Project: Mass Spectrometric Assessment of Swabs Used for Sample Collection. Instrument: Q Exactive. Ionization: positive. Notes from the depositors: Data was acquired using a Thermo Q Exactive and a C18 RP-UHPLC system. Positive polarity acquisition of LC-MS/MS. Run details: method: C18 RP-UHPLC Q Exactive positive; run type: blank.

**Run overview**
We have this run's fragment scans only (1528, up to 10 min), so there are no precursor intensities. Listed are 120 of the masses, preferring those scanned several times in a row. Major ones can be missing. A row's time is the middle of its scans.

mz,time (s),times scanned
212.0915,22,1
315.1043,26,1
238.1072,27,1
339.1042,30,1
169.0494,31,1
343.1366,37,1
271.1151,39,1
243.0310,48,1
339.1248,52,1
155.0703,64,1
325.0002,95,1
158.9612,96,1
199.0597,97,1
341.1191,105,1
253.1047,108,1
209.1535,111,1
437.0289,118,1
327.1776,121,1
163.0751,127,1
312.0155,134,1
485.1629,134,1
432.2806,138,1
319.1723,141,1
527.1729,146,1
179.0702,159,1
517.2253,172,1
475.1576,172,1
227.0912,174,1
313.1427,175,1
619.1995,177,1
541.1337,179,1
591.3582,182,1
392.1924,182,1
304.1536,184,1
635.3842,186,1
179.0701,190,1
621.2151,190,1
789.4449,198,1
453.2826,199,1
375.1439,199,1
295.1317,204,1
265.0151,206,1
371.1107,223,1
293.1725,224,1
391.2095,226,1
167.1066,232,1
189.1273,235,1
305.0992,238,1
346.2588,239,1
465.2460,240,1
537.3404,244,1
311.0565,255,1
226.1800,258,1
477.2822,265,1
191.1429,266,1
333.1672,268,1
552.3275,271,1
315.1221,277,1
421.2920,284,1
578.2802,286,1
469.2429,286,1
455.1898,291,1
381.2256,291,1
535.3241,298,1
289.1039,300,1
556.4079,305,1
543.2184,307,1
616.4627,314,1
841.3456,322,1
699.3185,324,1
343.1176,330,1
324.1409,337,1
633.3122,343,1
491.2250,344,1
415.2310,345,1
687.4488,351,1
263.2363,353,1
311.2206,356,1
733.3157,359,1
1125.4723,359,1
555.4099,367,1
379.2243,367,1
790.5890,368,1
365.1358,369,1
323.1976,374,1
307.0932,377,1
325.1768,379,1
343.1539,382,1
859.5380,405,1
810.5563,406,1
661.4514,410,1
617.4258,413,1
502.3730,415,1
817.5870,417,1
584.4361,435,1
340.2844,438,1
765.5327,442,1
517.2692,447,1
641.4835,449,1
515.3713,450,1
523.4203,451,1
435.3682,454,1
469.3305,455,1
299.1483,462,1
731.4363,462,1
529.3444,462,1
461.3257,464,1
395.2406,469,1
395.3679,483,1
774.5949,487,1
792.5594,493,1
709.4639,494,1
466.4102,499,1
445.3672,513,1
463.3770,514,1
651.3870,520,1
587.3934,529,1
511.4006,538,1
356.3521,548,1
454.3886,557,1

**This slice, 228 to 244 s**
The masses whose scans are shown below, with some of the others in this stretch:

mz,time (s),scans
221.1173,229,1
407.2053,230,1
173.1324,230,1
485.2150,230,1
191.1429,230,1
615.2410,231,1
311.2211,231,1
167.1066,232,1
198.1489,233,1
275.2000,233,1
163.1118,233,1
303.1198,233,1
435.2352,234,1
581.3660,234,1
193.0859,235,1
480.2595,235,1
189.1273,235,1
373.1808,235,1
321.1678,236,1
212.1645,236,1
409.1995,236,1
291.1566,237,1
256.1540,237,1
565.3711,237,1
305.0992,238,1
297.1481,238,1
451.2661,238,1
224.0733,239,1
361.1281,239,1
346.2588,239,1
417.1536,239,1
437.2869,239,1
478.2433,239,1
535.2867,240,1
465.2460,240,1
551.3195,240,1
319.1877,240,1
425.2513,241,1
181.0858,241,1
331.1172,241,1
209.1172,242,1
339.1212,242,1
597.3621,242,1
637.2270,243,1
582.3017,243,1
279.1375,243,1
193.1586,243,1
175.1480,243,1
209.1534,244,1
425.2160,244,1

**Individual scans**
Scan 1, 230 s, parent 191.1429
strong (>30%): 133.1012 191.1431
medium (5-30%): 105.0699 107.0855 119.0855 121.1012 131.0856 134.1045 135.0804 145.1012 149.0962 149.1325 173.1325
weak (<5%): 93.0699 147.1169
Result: Ion formula C13H19O+; adduct and structure open. Estimated probability 1.00.

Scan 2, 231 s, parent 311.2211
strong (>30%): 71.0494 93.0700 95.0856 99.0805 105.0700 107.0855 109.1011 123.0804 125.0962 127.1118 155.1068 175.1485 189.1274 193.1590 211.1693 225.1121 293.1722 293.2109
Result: Ion formula C18H31O4+; adduct and structure open. Estimated probability 1.00.

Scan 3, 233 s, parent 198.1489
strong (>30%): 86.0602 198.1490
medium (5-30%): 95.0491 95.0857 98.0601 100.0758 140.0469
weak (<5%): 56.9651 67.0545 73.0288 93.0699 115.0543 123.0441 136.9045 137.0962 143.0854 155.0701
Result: Ion formula C11H20NO2+; adduct and structure open. Estimated probability 1.00.

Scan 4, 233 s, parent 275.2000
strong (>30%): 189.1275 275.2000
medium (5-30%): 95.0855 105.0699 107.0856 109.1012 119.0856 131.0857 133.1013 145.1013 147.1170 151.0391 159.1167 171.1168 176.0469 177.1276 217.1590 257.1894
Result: Ion formula C18H27O2+; adduct and structure open. Estimated probability 1.00.

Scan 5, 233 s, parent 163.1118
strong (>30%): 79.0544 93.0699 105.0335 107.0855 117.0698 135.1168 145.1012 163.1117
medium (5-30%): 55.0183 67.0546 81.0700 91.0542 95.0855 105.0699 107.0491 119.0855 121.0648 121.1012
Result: Ion formula C11H15O+; adduct and structure open. Estimated probability 1.00.

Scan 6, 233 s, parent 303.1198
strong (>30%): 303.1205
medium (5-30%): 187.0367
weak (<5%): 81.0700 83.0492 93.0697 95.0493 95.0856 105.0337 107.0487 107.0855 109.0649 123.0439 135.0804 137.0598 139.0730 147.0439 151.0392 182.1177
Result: C15H20NaO5+; most likely C15H20O5 as [M+Na]+. No structure assigned. Estimated probability 0.99.

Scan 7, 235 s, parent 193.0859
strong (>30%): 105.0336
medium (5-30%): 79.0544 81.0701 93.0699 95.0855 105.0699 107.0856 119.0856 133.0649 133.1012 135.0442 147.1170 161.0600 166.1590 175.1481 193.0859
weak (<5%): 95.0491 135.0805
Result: Ion formula C11H13O3+; adduct and structure open. Estimated probability 0.99.

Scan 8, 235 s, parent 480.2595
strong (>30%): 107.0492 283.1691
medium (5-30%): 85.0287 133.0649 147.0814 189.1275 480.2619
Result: Level 2: 2-[1,7-bis(4-hydroxyphenyl)heptan-3-yloxy]-6-(hydroxymethyl)oxane-3,4,5-triol | C25H34O8 | [M+NH4]+ | OCC1OC(OC(CCCCc2ccc(O)cc2)CCc2ccc(O)cc2)C(O)C(O)C1O Stereochemistry is not determined. Class: Phenylpropanoids and polyketides > Diarylheptanoids.

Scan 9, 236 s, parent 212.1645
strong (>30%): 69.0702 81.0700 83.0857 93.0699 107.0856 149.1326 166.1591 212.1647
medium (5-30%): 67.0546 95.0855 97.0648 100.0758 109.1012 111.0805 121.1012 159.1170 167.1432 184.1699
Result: Level 3: related to the [M+H-H2O]+ ion of Dodecanedioic acid, O=C(O)CCCCCCCCCCC(=O)O, with +HN -O (-0.9840 Da). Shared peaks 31, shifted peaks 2. That gives C12H22NO2+. Likely change: O replaced by NH (such as acid to amide). The link is tentative.

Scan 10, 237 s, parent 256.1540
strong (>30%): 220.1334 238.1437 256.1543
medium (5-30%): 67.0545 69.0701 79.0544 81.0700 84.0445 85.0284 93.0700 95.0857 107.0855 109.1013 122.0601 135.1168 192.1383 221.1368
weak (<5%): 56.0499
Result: C13H22NO4+; most likely C13H21NO4 as [M+H]+. No structure assigned. Estimated probability 0.85.

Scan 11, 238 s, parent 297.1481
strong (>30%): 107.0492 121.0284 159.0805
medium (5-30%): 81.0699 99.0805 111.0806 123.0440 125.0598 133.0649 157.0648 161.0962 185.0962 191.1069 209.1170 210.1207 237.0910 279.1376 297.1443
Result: C19H21O3+; most likely C19H20O3 as [M+H]+. No structure assigned. Estimated probability 0.84.
Chance of each structure for C19H20O3 [M+H]+: Oc1ccc(C(=C2CCCC(O)C2)c2ccc(O)cc2)cc1, p=0.07 | Oc1ccc(C(=C2CCCCC2O)c2ccc(O)cc2)cc1, p=0.03 | something else, p=0.90

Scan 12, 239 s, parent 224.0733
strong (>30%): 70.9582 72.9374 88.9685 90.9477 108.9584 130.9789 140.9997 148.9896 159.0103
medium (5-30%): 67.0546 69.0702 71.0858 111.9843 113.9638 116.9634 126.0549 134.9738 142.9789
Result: Probably not a sample metabolite as such: iron adduct ion, FeC10H18NO+. Estimated probability 0.87.

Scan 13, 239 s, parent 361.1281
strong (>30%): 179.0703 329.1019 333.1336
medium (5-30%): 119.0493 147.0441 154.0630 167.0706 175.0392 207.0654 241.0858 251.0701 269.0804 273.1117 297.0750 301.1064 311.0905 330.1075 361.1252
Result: C19H21O7+; most likely C19H20O7 as [M+H]+. No structure assigned. Estimated probability 0.74.

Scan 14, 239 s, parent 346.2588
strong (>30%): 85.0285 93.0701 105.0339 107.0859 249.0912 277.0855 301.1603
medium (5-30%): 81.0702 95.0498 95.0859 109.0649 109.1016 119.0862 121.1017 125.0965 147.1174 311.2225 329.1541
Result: Losses from the precursor: H2O + NH3 to 311.2225. Fragments with one fitting formula: 109.1016 C8H13+, 107.0859 C8H11+, 95.0859 C7H11+, 93.0701 C7H9+, 85.0285 C4H5O2+.

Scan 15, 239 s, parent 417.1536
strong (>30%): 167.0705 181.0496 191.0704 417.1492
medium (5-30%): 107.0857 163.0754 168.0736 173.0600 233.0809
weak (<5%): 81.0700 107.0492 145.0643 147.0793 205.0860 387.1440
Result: Candidate ion formulas, none certain: C22H25O8+, score 0.84. Fragments with one fitting formula: 107.0857 C8H11+.

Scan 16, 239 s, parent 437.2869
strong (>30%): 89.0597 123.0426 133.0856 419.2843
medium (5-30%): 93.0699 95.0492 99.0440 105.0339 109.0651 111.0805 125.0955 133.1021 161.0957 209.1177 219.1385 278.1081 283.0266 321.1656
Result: Fragments with one fitting formula: 111.0805 C7H11O+, 109.0651 C7H9O+, 95.0492 C6H7O+, 93.0699 C7H9+, 89.0597 C4H9O2+.

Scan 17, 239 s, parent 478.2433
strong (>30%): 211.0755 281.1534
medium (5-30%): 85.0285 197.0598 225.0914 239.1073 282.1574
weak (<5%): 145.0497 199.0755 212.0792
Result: C25H36NO8+; most likely C25H32O8 as [M+NH4]+. No structure assigned. Estimated probability 0.99.

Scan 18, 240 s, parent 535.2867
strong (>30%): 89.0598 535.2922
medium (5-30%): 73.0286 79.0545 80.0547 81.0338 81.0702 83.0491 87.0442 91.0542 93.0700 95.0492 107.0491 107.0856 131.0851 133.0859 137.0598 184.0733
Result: Best ion formula, uncertain: C29H43O9+. This scan alone may not settle the call. Estimated probability 0.52.

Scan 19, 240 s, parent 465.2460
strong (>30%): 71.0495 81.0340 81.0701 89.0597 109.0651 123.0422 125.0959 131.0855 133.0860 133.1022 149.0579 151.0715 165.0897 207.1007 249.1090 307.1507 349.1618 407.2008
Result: Best ion formula, uncertain: C23H38NaO8+. Estimated probability 0.69.

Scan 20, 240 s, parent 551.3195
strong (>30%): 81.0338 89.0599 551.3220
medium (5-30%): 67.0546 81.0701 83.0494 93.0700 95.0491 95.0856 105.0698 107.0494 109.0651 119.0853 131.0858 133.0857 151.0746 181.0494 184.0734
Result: Fragments with one fitting formula: 105.0698 C8H9+, 95.0856 C7H11+, 89.0599 C4H9O2+, 83.0494 C5H7O+, 81.0338 C5H5O+.

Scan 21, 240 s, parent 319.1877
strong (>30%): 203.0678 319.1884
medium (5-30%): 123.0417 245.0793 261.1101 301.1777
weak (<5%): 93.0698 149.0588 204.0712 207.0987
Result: Candidate ion formulas, none certain: C17H28NaO4+, score 0.15. Losses from the precursor: H2O to 301.1777.

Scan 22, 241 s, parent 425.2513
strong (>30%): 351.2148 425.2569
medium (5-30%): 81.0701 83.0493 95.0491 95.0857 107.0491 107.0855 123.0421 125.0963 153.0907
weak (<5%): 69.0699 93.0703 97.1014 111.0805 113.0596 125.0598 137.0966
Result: Fragments with one fitting formula: 125.0963 C8H13O+, 107.0855 C8H11+, 95.0491 C6H7O+, 83.0493 C5H7O+, 81.0701 C6H9+.

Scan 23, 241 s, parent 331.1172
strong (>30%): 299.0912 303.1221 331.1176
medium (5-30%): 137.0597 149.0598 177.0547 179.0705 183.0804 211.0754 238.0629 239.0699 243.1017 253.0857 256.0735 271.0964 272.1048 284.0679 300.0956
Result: C18H19O6+; most likely C18H18O6 as [M+H]+. No structure assigned. Estimated probability 0.74.

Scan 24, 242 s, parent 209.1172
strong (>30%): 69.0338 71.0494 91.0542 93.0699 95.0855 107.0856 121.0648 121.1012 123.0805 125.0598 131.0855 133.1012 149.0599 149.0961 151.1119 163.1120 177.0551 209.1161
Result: Ion formula C12H17O3+; adduct and structure open. Estimated probability 0.99.

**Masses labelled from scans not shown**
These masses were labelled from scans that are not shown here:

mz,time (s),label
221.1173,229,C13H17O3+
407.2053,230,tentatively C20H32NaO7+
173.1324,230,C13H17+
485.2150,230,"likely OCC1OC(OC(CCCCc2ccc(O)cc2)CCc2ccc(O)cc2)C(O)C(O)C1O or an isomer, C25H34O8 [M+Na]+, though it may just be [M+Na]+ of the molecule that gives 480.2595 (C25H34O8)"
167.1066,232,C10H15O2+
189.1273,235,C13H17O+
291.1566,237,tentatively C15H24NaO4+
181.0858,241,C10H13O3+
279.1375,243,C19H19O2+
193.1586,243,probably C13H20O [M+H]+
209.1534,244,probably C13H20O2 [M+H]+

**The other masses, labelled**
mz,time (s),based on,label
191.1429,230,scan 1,C13H19O+
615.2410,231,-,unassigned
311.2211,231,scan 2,C18H31O4+
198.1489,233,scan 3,C11H20NO2+
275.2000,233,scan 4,C18H27O2+
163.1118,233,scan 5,C11H15O+
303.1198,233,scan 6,probably C15H20O5 [M+Na]+
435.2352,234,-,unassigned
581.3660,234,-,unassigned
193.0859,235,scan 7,C11H13O3+
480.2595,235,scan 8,"putatively 2-[1,7-bis(4-hydroxyphenyl)heptan-3-yloxy]-6-(hydroxymethyl)oxane-3,4,5-triol or an isomer, C25H34O8 [M+NH4]+"
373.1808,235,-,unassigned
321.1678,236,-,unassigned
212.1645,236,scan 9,C12H22NO2+
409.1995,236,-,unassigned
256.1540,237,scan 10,probably C13H21NO4 [M+H]+
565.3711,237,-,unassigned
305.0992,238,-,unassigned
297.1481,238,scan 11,probably C19H20O3 [M+H]+
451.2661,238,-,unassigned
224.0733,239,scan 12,probably an iron adduct ion
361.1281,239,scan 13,probably C19H20O7 [M+H]+
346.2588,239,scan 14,unassigned
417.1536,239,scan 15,unassigned
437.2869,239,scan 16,unassigned
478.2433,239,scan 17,probably C25H32O8 [M+NH4]+
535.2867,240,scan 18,tentatively C29H43O9+
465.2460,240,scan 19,tentatively C23H38NaO8+
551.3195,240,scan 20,unassigned
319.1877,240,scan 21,unassigned
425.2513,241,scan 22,unassigned
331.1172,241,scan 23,probably C18H18O6 [M+H]+
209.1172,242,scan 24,C12H17O3+
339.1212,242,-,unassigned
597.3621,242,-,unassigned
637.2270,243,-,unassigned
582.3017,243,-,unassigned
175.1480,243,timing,probably [M+H-H2O]+ of the molecule that gives 193.1586 (C13H20O)
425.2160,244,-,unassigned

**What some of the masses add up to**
- At 243 s, 2 masses probably come from one molecule, C13H20O: 193.1586 [M+H]+ and 175.1480 [M+H-H2O]+.